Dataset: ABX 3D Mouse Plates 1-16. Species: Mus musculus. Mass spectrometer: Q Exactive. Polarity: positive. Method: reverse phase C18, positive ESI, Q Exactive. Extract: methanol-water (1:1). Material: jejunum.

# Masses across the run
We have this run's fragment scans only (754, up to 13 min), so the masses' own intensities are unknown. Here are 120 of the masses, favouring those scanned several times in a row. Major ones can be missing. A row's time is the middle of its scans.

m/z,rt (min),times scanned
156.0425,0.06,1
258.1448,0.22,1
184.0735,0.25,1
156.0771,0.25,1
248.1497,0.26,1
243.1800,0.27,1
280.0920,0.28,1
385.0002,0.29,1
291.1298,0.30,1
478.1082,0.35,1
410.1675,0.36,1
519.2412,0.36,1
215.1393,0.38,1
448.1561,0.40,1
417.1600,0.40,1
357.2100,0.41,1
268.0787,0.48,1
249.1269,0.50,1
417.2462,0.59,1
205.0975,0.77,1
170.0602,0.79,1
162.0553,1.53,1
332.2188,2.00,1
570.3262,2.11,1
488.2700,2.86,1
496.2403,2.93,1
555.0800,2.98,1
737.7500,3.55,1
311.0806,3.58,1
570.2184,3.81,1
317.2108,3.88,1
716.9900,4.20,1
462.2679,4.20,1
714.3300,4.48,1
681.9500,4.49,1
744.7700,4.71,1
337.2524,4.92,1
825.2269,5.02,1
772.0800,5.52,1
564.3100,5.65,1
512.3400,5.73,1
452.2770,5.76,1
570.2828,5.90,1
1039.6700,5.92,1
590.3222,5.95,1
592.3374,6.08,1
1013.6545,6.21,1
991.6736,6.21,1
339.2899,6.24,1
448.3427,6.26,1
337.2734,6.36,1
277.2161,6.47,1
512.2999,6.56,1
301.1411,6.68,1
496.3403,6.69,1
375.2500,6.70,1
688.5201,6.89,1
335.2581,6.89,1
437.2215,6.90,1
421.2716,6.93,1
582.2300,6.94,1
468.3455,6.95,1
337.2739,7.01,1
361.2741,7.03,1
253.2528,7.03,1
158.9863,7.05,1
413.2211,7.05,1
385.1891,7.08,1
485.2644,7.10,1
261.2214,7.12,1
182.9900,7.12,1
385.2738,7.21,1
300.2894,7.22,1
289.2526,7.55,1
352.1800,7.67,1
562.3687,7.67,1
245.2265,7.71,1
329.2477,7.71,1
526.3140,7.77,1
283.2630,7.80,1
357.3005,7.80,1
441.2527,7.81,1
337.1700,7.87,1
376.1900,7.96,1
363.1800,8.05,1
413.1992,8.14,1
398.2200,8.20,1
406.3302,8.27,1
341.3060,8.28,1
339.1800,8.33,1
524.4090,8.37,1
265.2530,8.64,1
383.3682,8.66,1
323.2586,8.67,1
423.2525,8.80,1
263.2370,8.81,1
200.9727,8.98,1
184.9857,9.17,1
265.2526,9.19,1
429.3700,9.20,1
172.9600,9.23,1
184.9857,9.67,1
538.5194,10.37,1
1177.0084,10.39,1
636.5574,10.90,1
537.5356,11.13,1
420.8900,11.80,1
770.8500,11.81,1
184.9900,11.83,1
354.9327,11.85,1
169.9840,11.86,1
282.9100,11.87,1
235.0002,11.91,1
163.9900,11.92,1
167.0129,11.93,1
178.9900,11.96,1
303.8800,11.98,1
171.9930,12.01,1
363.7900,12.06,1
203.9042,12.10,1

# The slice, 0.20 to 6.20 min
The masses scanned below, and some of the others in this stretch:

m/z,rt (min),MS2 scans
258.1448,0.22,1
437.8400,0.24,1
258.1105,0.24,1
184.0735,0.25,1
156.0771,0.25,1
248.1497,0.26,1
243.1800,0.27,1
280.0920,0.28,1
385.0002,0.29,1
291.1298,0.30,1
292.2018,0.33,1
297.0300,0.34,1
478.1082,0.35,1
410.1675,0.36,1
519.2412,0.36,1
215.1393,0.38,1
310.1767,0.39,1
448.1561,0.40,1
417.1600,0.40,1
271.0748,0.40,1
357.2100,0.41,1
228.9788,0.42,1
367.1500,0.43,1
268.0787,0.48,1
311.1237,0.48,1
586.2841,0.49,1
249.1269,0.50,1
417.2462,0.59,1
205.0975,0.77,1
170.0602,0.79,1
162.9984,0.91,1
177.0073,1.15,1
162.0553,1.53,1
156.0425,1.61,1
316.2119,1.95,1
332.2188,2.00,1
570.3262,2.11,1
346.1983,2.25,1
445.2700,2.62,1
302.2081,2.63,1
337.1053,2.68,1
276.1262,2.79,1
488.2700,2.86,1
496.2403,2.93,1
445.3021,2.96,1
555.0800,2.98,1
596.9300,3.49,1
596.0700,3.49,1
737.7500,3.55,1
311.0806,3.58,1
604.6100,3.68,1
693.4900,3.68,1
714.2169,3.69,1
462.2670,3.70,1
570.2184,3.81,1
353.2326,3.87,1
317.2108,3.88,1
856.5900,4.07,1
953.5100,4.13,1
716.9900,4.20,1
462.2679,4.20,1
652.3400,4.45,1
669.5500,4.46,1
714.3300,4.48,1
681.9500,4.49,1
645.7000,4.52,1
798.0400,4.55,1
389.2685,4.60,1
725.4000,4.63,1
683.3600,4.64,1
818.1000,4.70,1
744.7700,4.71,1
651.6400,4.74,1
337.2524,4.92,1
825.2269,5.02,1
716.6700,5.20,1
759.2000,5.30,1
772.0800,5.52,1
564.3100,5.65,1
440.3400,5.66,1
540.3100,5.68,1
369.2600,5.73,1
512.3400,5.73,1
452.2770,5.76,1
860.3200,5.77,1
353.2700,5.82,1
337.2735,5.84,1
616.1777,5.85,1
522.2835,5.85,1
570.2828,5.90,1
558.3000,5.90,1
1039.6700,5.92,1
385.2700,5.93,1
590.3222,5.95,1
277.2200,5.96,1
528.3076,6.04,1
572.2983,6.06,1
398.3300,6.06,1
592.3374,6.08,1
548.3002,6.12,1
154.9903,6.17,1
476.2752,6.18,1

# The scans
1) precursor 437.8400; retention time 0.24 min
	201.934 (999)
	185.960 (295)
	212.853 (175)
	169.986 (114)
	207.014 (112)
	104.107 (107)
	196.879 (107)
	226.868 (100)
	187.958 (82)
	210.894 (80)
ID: Reads as inorganic or metal-containing ion.

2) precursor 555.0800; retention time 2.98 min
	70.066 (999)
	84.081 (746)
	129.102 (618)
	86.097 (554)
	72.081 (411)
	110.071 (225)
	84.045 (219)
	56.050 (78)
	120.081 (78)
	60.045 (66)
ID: Small ions: 129.102 C6H13N2O+, 120.081 C8H10N+, 110.071 C5H8N3+, 86.097 C5H12N+, 84.081 C5H10N+, 84.045 C4H6NO+, 72.081 C4H10N+, 70.066 C4H8N+, 60.045 C2H6NO+, 56.050 C3H6N+. Often a marker: 110.071 (histidine immonium), 86.097 (leucine or isoleucine immonium), 84.081 (lysine or pipecolate immonium); isomers are possible. Formula: undetermined. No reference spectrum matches.

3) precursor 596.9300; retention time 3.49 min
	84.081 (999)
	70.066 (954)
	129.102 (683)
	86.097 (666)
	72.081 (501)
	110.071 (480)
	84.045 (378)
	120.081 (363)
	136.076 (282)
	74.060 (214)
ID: Small ions: 129.102 C6H13N2O+, 120.081 C8H10N+, 110.071 C5H8N3+, 86.097 C5H12N+, 84.081 C5H10N+, 84.045 C4H6NO+, 74.060 C3H8NO+, 72.081 C4H10N+, 70.066 C4H8N+. Often a marker: 120.081 (phenylalanine immonium), 110.071 (histidine immonium), 86.097 (leucine or isoleucine immonium); isomers are possible. Formula: undetermined. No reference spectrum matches.

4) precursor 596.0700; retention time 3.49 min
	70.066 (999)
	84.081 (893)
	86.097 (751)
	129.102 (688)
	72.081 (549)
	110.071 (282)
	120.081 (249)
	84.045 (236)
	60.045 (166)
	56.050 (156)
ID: Small ions: 129.102 C6H13N2O+, 120.081 C8H10N+, 110.071 C5H8N3+, 86.097 C5H12N+, 84.081 C5H10N+, 84.045 C4H6NO+, 72.081 C4H10N+, 70.066 C4H8N+, 60.045 C2H6NO+, 56.050 C3H6N+. Often a marker: 120.081 (phenylalanine immonium), 110.071 (histidine immonium), 86.097 (leucine or isoleucine immonium); isomers are possible. Formula: undetermined. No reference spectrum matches.

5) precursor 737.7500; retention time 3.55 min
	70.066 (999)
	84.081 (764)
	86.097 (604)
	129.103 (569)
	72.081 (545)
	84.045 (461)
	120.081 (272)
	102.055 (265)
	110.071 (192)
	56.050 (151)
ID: Tentative formulas, best first: C47H97N2O3+ 0.71. Top candidate: [M+H]+ of C47H96N2O3. Assuming C47H97N2O3+: assigned ions: 129.103 C6H13N2O+, 120.081 C8H10N+, 102.055 C4H8NO2+, 86.097 C5H12N+, 84.081 C5H10N+, 84.045 C4H6NO+, 72.081 C4H10N+, 70.066 C4H8N+, 56.050 C3H6N+. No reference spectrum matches.

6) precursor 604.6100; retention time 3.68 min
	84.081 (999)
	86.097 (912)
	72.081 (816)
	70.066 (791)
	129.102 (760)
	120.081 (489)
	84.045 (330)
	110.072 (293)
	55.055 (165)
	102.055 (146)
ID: Small ions: 129.102 C6H13N2O+, 120.081 C8H10N+, 110.072 C5H8N3+, 102.055 C4H8NO2+, 86.097 C5H12N+, 84.081 C5H10N+, 84.045 C4H6NO+, 72.081 C4H10N+, 70.066 C4H8N+, 55.055 C4H7+. Often a marker: 120.081 (phenylalanine immonium), 110.072 (histidine immonium), 86.097 (leucine or isoleucine immonium); isomers are possible. Formula: undetermined. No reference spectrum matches.

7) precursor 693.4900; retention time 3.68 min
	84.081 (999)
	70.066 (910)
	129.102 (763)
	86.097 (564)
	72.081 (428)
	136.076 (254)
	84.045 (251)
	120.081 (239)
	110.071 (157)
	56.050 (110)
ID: Small ions: 136.076 C8H10NO+, 129.102 C6H13N2O+, 120.081 C8H10N+, 110.071 C5H8N3+, 86.097 C5H12N+, 84.081 C5H10N+, 84.045 C4H6NO+, 72.081 C4H10N+, 70.066 C4H8N+, 56.050 C3H6N+. Often a marker: 136.076 (tyrosine immonium), 120.081 (phenylalanine immonium), 110.071 (histidine immonium); isomers are possible. Tentative formulas, best first: C35H69N2O11+ 0.21. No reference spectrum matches.

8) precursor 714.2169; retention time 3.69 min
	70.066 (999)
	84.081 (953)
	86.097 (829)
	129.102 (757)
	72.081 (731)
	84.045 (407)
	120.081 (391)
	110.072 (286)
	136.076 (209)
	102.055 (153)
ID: Small ions: 136.076 C8H10NO+, 129.102 C6H13N2O+, 120.081 C8H10N+, 110.072 C5H8N3+, 102.055 C4H8NO2+, 86.097 C5H12N+, 84.081 C5H10N+, 84.045 C4H6NO+, 72.081 C4H10N+, 70.066 C4H8N+. Often a marker: 136.076 (tyrosine immonium), 120.081 (phenylalanine immonium), 110.072 (histidine immonium); isomers are possible. Formula: undetermined. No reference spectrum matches.

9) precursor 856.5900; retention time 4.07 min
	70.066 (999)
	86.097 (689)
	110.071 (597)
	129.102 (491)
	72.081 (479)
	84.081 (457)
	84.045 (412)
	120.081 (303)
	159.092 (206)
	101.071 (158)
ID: Small ions: 159.092 C10H11N2+, 129.102 C6H13N2O+, 120.081 C8H10N+, 110.071 C5H8N3+, 101.071 C4H9N2O+, 86.097 C5H12N+, 84.081 C5H10N+, 84.045 C4H6NO+, 72.081 C4H10N+, 70.066 C4H8N+. Often a marker: 159.092 (tryptophan immonium), 120.081 (phenylalanine immonium), 110.071 (histidine immonium); isomers are possible. Formula: undetermined. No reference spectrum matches.

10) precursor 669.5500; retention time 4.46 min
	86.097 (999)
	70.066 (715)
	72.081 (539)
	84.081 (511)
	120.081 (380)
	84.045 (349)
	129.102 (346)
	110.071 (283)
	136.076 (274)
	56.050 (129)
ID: Small ions: 136.076 C8H10NO+, 129.102 C6H13N2O+, 120.081 C8H10N+, 110.071 C5H8N3+, 86.097 C5H12N+, 84.081 C5H10N+, 84.045 C4H6NO+, 72.081 C4H10N+, 70.066 C4H8N+, 56.050 C3H6N+. Often a marker: 136.076 (tyrosine immonium), 120.081 (phenylalanine immonium), 110.071 (histidine immonium); isomers are possible. Formula: undetermined. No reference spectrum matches.

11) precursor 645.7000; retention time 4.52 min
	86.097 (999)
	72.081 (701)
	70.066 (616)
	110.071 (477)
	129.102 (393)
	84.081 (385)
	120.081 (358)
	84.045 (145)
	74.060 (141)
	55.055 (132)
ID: Small ions: 129.102 C6H13N2O+, 120.081 C8H10N+, 110.071 C5H8N3+, 86.097 C5H12N+, 84.081 C5H10N+, 84.045 C4H6NO+, 74.060 C3H8NO+, 72.081 C4H10N+, 70.066 C4H8N+, 55.055 C4H7+. Often a marker: 120.081 (phenylalanine immonium), 110.071 (histidine immonium), 86.097 (leucine or isoleucine immonium); isomers are possible. Tentative formulas, best first: C44H89N2+ 0.15. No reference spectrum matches.

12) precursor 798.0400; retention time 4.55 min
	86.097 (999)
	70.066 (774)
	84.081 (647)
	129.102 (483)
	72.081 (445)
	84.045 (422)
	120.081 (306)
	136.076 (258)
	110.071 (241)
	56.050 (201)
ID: Small ions: 136.076 C8H10NO+, 129.102 C6H13N2O+, 120.081 C8H10N+, 110.071 C5H8N3+, 86.097 C5H12N+, 84.081 C5H10N+, 84.045 C4H6NO+, 72.081 C4H10N+, 70.066 C4H8N+, 56.050 C3H6N+. Often a marker: 136.076 (tyrosine immonium), 120.081 (phenylalanine immonium), 110.071 (histidine immonium); isomers are possible. Formula: undetermined. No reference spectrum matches.

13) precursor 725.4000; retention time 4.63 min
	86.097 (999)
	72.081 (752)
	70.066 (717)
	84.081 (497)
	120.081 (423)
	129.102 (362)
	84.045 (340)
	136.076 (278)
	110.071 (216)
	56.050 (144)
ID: Small ions: 136.076 C8H10NO+, 129.102 C6H13N2O+, 120.081 C8H10N+, 110.071 C5H8N3+, 86.097 C5H12N+, 84.081 C5H10N+, 84.045 C4H6NO+, 72.081 C4H10N+, 70.066 C4H8N+, 56.050 C3H6N+. Often a marker: 136.076 (tyrosine immonium), 120.081 (phenylalanine immonium), 110.071 (histidine immonium); isomers are possible. Formula: undetermined. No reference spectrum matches.

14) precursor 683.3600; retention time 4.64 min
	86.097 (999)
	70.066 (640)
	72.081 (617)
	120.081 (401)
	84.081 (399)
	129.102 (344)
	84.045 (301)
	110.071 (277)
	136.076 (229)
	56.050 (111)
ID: Small ions: 136.076 C8H10NO+, 129.102 C6H13N2O+, 120.081 C8H10N+, 110.071 C5H8N3+, 86.097 C5H12N+, 84.081 C5H10N+, 84.045 C4H6NO+, 72.081 C4H10N+, 70.066 C4H8N+, 56.050 C3H6N+. Often a marker: 136.076 (tyrosine immonium), 120.081 (phenylalanine immonium), 110.071 (histidine immonium); isomers are possible. Tentative formulas, best first: C30H55N2O15+ 0.23. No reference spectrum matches.

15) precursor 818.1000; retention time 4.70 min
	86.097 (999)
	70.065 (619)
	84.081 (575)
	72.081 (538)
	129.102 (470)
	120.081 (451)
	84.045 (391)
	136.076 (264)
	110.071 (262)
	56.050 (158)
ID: Small ions: 136.076 C8H10NO+, 129.102 C6H13N2O+, 120.081 C8H10N+, 110.071 C5H8N3+, 86.097 C5H12N+, 84.081 C5H10N+, 84.045 C4H6NO+, 72.081 C4H10N+, 70.065 C4H8N+, 56.050 C3H6N+. Often a marker: 136.076 (tyrosine immonium), 120.081 (phenylalanine immonium), 110.071 (histidine immonium); isomers are possible. Formula: undetermined. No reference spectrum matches.

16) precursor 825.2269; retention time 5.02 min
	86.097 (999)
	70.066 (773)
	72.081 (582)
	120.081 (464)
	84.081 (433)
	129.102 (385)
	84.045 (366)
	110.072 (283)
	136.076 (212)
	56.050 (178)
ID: Small ions: 136.076 C8H10NO+, 129.102 C6H13N2O+, 120.081 C8H10N+, 110.072 C5H8N3+, 86.097 C5H12N+, 84.081 C5H10N+, 84.045 C4H6NO+, 72.081 C4H10N+, 70.066 C4H8N+, 56.050 C3H6N+. Often a marker: 136.076 (tyrosine immonium), 120.081 (phenylalanine immonium), 110.072 (histidine immonium); isomers are possible. Formula: undetermined. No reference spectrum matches.

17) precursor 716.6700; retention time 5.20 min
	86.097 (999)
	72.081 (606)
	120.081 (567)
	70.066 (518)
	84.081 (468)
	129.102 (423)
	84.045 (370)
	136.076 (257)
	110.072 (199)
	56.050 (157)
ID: Small ions: 136.076 C8H10NO+, 120.081 C8H10N+, 86.097 C5H12N+, 84.081 C5H10N+, 84.045 C4H6NO+, 72.081 C4H10N+, 70.066 C4H8N+, 56.050 C3H6N+. Often a marker: 136.076 (tyrosine immonium), 120.081 (phenylalanine immonium), 86.097 (leucine or isoleucine immonium); isomers are possible. Tentative formulas, best first: C50H86NO+ 0.69; C42H90N3O3S+ 0.18. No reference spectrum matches.

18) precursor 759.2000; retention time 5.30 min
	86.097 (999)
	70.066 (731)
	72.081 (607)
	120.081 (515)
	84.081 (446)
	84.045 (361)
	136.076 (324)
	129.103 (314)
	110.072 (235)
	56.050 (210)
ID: Small ions: 136.076 C8H10NO+, 129.103 C6H13N2O+, 120.081 C8H10N+, 110.072 C5H8N3+, 86.097 C5H12N+, 84.081 C5H10N+, 84.045 C4H6NO+, 72.081 C4H10N+, 70.066 C4H8N+, 56.050 C3H6N+. Often a marker: 136.076 (tyrosine immonium), 120.081 (phenylalanine immonium), 110.072 (histidine immonium); isomers are possible. Formula: undetermined. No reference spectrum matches.

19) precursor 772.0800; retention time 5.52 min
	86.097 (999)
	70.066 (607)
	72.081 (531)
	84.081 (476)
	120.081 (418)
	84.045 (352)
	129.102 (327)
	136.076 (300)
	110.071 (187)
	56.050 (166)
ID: Small ions: 136.076 C8H10NO+, 129.102 C6H13N2O+, 120.081 C8H10N+, 110.071 C5H8N3+, 86.097 C5H12N+, 84.081 C5H10N+, 84.045 C4H6NO+, 72.081 C4H10N+, 70.066 C4H8N+, 56.050 C3H6N+. Often a marker: 136.076 (tyrosine immonium), 120.081 (phenylalanine immonium), 110.071 (histidine immonium); isomers are possible. Formula: undetermined. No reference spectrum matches.

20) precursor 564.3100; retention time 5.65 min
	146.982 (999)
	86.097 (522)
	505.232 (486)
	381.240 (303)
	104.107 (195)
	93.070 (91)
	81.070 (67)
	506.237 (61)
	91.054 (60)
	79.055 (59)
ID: Small ions: 104.107 C5H14NO+, 93.070 C7H9+, 91.054 C7H7+, 86.097 C5H12N+, 81.070 C6H9+, 79.055 C6H7+. Often a marker: 104.107 (choline), 86.097 (leucine or isoleucine immonium); isomers are possible. Formula: undetermined. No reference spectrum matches.

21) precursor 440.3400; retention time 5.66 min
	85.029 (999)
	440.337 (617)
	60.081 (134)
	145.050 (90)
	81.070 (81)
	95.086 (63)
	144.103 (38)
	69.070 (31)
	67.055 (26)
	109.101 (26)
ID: Likely the lipid CAR 18:2;O (C25H45NO5, [M+H]+).
Fragment ions: 60.081 C3H10N+ | 81.070 C6H9+ | 85.029 C4H5O2+ | 95.086 C7H11+ | 145.050 C6H9O4+ | 440.337 C25H46NO5+ precursor

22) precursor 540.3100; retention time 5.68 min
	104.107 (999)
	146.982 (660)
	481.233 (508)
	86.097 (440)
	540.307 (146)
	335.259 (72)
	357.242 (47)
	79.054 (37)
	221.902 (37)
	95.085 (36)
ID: A weak lead: LPC 18:3, C26H48NO7P, [M+Na]+.
Fragment ions: 86.097 C5H12N+ | 104.107 C5H14NO+ | 146.982 C2H5NaO4P+ | 335.259 C21H35O3+ | 481.233 C23H39NaO7P+ (loss of C3H9N) | 540.307 C26H48NNaO7P+ precursor

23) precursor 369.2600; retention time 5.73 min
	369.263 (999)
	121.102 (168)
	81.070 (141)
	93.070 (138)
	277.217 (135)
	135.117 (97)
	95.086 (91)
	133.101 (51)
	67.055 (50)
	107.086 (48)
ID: Small ions: 135.117 C10H15+, 133.101 C10H13+, 121.102 C9H13+, 107.086 C8H11+, 95.086 C7H11+, 93.070 C7H9+, 81.070 C6H9+, 67.055 C5H7+. Formula: undetermined. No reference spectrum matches.

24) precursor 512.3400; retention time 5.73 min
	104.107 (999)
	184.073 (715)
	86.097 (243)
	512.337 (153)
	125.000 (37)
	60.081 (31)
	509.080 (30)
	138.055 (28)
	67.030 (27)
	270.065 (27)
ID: Small ions: 104.107 C5H14NO+, 86.097 C5H12N+. Often a marker: 104.107 (choline); isomers are possible. Formula: undetermined. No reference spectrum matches.

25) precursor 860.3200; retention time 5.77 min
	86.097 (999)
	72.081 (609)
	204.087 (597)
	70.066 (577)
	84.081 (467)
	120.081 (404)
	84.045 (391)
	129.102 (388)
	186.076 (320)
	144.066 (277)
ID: Small ions: 144.066 C6H10NO3+, 129.102 C6H13N2O+, 120.081 C8H10N+, 86.097 C5H12N+, 84.081 C5H10N+, 84.045 C4H6NO+, 72.081 C4H10N+, 70.066 C4H8N+. Often a marker: 120.081 (phenylalanine immonium), 86.097 (leucine or isoleucine immonium), 84.081 (lysine or pipecolate immonium); isomers are possible. Formula: undetermined. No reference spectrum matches.

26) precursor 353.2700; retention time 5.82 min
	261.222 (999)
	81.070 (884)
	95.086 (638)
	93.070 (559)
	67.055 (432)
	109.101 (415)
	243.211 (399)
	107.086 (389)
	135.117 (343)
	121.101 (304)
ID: A weak lead: MG 18:3, C21H36O4, [M+H]+.
Fragment ions: 67.055 C5H7+ | 81.070 C6H9+ | 93.070 C7H9+ | 95.086 C7H11+ | 107.086 C8H11+ | 109.101 C8H13+ | 121.101 C9H13+ | 135.117 C10H15+ | 243.211 C18H27+ | 261.222 C18H29O+ (loss of C3H8O3)

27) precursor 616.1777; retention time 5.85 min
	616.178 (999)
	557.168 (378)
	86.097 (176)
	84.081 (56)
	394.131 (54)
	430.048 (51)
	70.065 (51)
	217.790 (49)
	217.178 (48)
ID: Small ions: 86.097 C5H12N+, 84.081 C5H10N+, 70.065 C4H8N+. Often a marker: 86.097 (leucine or isoleucine immonium); isomers are possible. Tentative formulas, best first: C28H30N3O13+ 0.24. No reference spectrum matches.

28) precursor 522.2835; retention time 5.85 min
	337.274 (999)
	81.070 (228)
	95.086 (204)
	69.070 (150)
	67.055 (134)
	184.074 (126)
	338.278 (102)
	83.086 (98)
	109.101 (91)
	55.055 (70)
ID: Likely the lipid LPS 18:2 (C24H44NO9P, [M+H]+).
Fragment ions: 55.055 C4H7+ | 67.055 C5H7+ | 69.070 C5H9+ | 81.070 C6H9+ | 83.086 C6H11+ | 95.086 C7H11+ | 109.101 C8H13+ | 184.074 C5H15NO4P+ | 337.274 C21H37O3+

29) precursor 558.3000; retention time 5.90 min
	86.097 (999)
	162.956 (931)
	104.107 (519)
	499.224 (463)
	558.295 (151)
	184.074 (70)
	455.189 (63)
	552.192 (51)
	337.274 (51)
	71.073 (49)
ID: Small ions: 104.107 C5H14NO+, 86.097 C5H12N+. Often a marker: 104.107 (choline); isomers are possible. Formula: undetermined. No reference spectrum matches.

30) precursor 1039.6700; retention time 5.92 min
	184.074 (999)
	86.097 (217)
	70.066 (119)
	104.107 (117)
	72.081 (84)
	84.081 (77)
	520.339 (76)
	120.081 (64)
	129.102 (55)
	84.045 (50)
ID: Tentative composition C52H101N2O14P2+.
Fragment ions: 70.066 C4H8N+ | 72.081 C4H10N+ | 84.045 C4H6NO+ | 84.081 C5H10N+ | 86.097 C5H12N+ | 104.107 C5H14NO+ | 120.081 C8H10N+ | 129.102 C6H13N2O+ | 184.074 C5H15NO4P+

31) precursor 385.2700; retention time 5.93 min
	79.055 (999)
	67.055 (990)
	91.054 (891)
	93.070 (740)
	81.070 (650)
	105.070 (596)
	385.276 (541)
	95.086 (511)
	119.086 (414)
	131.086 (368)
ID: Tentative formulas, best first: C20H37N2O5+ 0.71. Top candidate: [M+H]+ of C20H36N2O5. Assuming C20H37N2O5+: assigned product ions: 131.086 C10H11+, 119.086 C9H11+, 105.070 C8H9+, 95.086 C7H11+, 93.070 C7H9+, 91.054 C7H7+, 81.070 C6H9+, 79.055 C6H7+, 67.055 C5H7+. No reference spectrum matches.

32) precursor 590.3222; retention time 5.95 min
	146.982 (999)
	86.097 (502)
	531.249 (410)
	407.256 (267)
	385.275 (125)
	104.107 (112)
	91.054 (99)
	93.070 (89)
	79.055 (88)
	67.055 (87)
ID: A weak lead: LPC 22:6, C30H50NO7P, [M+Na]+.
Fragment ions: 67.055 C5H7+ | 79.055 C6H7+ | 86.097 C5H12N+ | 91.054 C7H7+ | 93.070 C7H9+ | 104.107 C5H14NO+ | 146.982 C2H5NaO4P+ | 385.275 C25H37O3+ | 531.249 C27H41NaO7P+ (loss of C3H9N)

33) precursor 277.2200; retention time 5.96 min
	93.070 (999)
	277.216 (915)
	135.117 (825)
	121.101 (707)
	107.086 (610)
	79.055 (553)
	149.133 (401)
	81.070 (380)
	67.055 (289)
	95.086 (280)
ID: Small ions: 67.055 C5H7+. Tentative formulas, best first: C15H33O2S+ 0.28. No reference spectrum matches.

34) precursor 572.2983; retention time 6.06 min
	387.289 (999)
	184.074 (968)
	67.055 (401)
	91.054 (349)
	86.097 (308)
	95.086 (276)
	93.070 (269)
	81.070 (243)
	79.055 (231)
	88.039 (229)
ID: A weak lead: LPS 22:5, C28H46NO9P, [M+H]+.
Fragment ions: 67.055 C5H7+ | 79.055 C6H7+ | 81.070 C6H9+ | 86.097 C5H12N+ | 88.039 C3H6NO2+ | 91.054 C7H7+ | 93.070 C7H9+ | 95.086 C7H11+ | 184.074 C5H15NO4P+ | 387.289 C25H39O3+

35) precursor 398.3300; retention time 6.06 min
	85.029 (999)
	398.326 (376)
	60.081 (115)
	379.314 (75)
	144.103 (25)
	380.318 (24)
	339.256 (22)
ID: Small ions: 85.029 C4H5O2+, 60.081 C3H10N+. Often a marker: 85.029 (the acylcarnitine marker); isomers are possible. Formula: undetermined. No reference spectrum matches.

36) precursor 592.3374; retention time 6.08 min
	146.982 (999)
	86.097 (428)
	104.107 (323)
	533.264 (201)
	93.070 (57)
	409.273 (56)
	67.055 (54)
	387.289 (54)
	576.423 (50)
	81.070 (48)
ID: Likely the lipid LPC 22:5 (C30H52NO7P, [M+Na]+).
Fragment ions: 67.055 C5H7+ | 81.070 C6H9+ | 86.097 C5H12N+ | 93.070 C7H9+ | 104.107 C5H14NO+ | 146.982 C2H5NaO4P+ | 533.264 C27H43NaO7P+ (loss of C3H9N)

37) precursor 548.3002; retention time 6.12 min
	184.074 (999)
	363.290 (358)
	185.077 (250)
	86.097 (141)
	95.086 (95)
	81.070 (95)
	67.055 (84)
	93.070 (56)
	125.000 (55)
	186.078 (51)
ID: A weak lead: LPS 20:3, C26H46NO9P, [M+H]+.
Fragment ions: 67.055 C5H7+ | 81.070 C6H9+ | 86.097 C5H12N+ | 93.070 C7H9+ | 95.086 C7H11+ | 125.000 C2H6O4P+ | 184.074 C5H15NO4P+ | 363.290 C23H39O3+

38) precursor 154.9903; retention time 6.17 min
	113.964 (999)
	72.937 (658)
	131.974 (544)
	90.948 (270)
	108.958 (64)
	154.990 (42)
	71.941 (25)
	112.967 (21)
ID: Reads as inorganic or metal-containing ion.

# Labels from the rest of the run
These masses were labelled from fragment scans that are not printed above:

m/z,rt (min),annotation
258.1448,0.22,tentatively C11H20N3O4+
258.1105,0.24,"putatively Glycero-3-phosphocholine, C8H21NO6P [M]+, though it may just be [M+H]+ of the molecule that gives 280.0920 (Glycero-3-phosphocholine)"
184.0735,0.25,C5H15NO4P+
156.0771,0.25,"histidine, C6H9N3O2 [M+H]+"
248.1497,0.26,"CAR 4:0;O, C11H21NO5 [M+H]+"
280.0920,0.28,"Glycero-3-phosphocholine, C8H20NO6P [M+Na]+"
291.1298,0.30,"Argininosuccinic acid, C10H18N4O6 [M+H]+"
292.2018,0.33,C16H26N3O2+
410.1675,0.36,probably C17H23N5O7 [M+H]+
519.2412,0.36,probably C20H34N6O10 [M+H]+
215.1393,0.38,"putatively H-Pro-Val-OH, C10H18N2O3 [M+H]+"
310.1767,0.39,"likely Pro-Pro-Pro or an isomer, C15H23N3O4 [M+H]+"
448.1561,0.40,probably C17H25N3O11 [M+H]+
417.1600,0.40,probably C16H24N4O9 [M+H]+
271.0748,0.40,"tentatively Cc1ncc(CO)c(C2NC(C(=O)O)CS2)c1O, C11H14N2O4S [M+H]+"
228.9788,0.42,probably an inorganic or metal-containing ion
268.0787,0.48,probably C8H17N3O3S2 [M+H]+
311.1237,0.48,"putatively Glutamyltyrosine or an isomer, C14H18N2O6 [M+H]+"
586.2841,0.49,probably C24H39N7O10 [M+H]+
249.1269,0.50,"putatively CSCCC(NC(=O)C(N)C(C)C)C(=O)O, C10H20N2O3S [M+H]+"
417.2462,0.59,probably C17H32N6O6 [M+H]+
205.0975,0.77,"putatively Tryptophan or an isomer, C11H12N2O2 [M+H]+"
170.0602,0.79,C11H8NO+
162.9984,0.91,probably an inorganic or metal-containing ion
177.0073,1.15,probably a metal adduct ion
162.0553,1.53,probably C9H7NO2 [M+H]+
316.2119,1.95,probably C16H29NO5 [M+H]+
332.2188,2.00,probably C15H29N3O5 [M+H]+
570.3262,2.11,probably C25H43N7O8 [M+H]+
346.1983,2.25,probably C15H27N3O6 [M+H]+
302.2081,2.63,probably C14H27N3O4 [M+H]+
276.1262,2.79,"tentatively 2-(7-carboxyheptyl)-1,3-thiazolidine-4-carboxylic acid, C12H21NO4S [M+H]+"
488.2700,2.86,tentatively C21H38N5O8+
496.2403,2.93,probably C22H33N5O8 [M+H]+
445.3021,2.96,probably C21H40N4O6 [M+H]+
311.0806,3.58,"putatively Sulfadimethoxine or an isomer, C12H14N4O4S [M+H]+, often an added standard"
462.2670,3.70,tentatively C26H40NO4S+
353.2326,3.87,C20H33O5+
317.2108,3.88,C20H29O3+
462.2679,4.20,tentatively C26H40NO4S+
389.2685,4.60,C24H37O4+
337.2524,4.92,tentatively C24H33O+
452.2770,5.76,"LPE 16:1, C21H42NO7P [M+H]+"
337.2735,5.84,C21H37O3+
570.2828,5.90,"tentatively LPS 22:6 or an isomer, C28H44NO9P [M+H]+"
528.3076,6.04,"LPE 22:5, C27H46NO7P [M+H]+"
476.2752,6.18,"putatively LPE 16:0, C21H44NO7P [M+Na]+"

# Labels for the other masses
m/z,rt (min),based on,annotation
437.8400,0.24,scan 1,probably an inorganic or metal-containing ion
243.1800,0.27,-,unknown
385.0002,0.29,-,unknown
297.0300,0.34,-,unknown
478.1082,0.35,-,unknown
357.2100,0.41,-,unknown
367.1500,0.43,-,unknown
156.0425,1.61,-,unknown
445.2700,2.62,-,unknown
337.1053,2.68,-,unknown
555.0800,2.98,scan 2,unknown
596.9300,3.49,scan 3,unknown
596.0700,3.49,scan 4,unknown
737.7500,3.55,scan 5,unknown
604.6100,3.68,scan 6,unknown
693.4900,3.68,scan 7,unknown
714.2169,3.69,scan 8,unknown
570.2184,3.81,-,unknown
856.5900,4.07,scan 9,unknown
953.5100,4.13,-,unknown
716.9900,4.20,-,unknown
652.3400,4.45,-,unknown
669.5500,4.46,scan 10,unknown
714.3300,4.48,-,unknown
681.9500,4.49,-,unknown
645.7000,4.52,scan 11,unknown
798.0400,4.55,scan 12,unknown
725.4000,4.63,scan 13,unknown
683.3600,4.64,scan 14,unknown
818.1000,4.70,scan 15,unknown
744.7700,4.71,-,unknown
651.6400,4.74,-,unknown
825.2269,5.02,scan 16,unknown
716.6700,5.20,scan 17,unknown
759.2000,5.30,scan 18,unknown
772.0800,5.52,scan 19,unknown
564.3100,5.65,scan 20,unknown
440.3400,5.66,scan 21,"likely CAR 18:2;O, C25H45NO5 [M+H]+"
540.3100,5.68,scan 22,"tentatively LPC 18:3, C26H48NO7P [M+Na]+"
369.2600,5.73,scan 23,unknown
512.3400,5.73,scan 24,unknown
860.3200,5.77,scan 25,unknown
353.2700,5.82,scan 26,"tentatively MG 18:3, C21H36O4 [M+H]+"
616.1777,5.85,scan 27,unknown
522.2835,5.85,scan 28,"likely LPS 18:2, C24H44NO9P [M+H]+"
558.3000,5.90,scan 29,unknown
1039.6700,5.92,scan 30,tentatively C52H101N2O14P2+
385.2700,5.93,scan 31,unknown
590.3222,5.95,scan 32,"tentatively LPC 22:6, C30H50NO7P [M+Na]+"
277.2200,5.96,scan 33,unknown
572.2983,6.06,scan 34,"tentatively LPS 22:5, C28H46NO9P [M+H]+"
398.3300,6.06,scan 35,unknown
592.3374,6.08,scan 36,"likely LPC 22:5, C30H52NO7P [M+Na]+"
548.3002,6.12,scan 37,"tentatively LPS 20:3, C26H46NO9P [M+H]+"
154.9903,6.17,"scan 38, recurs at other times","probably an inorganic or metal-containing ion (perhaps background, or a peak's tail)"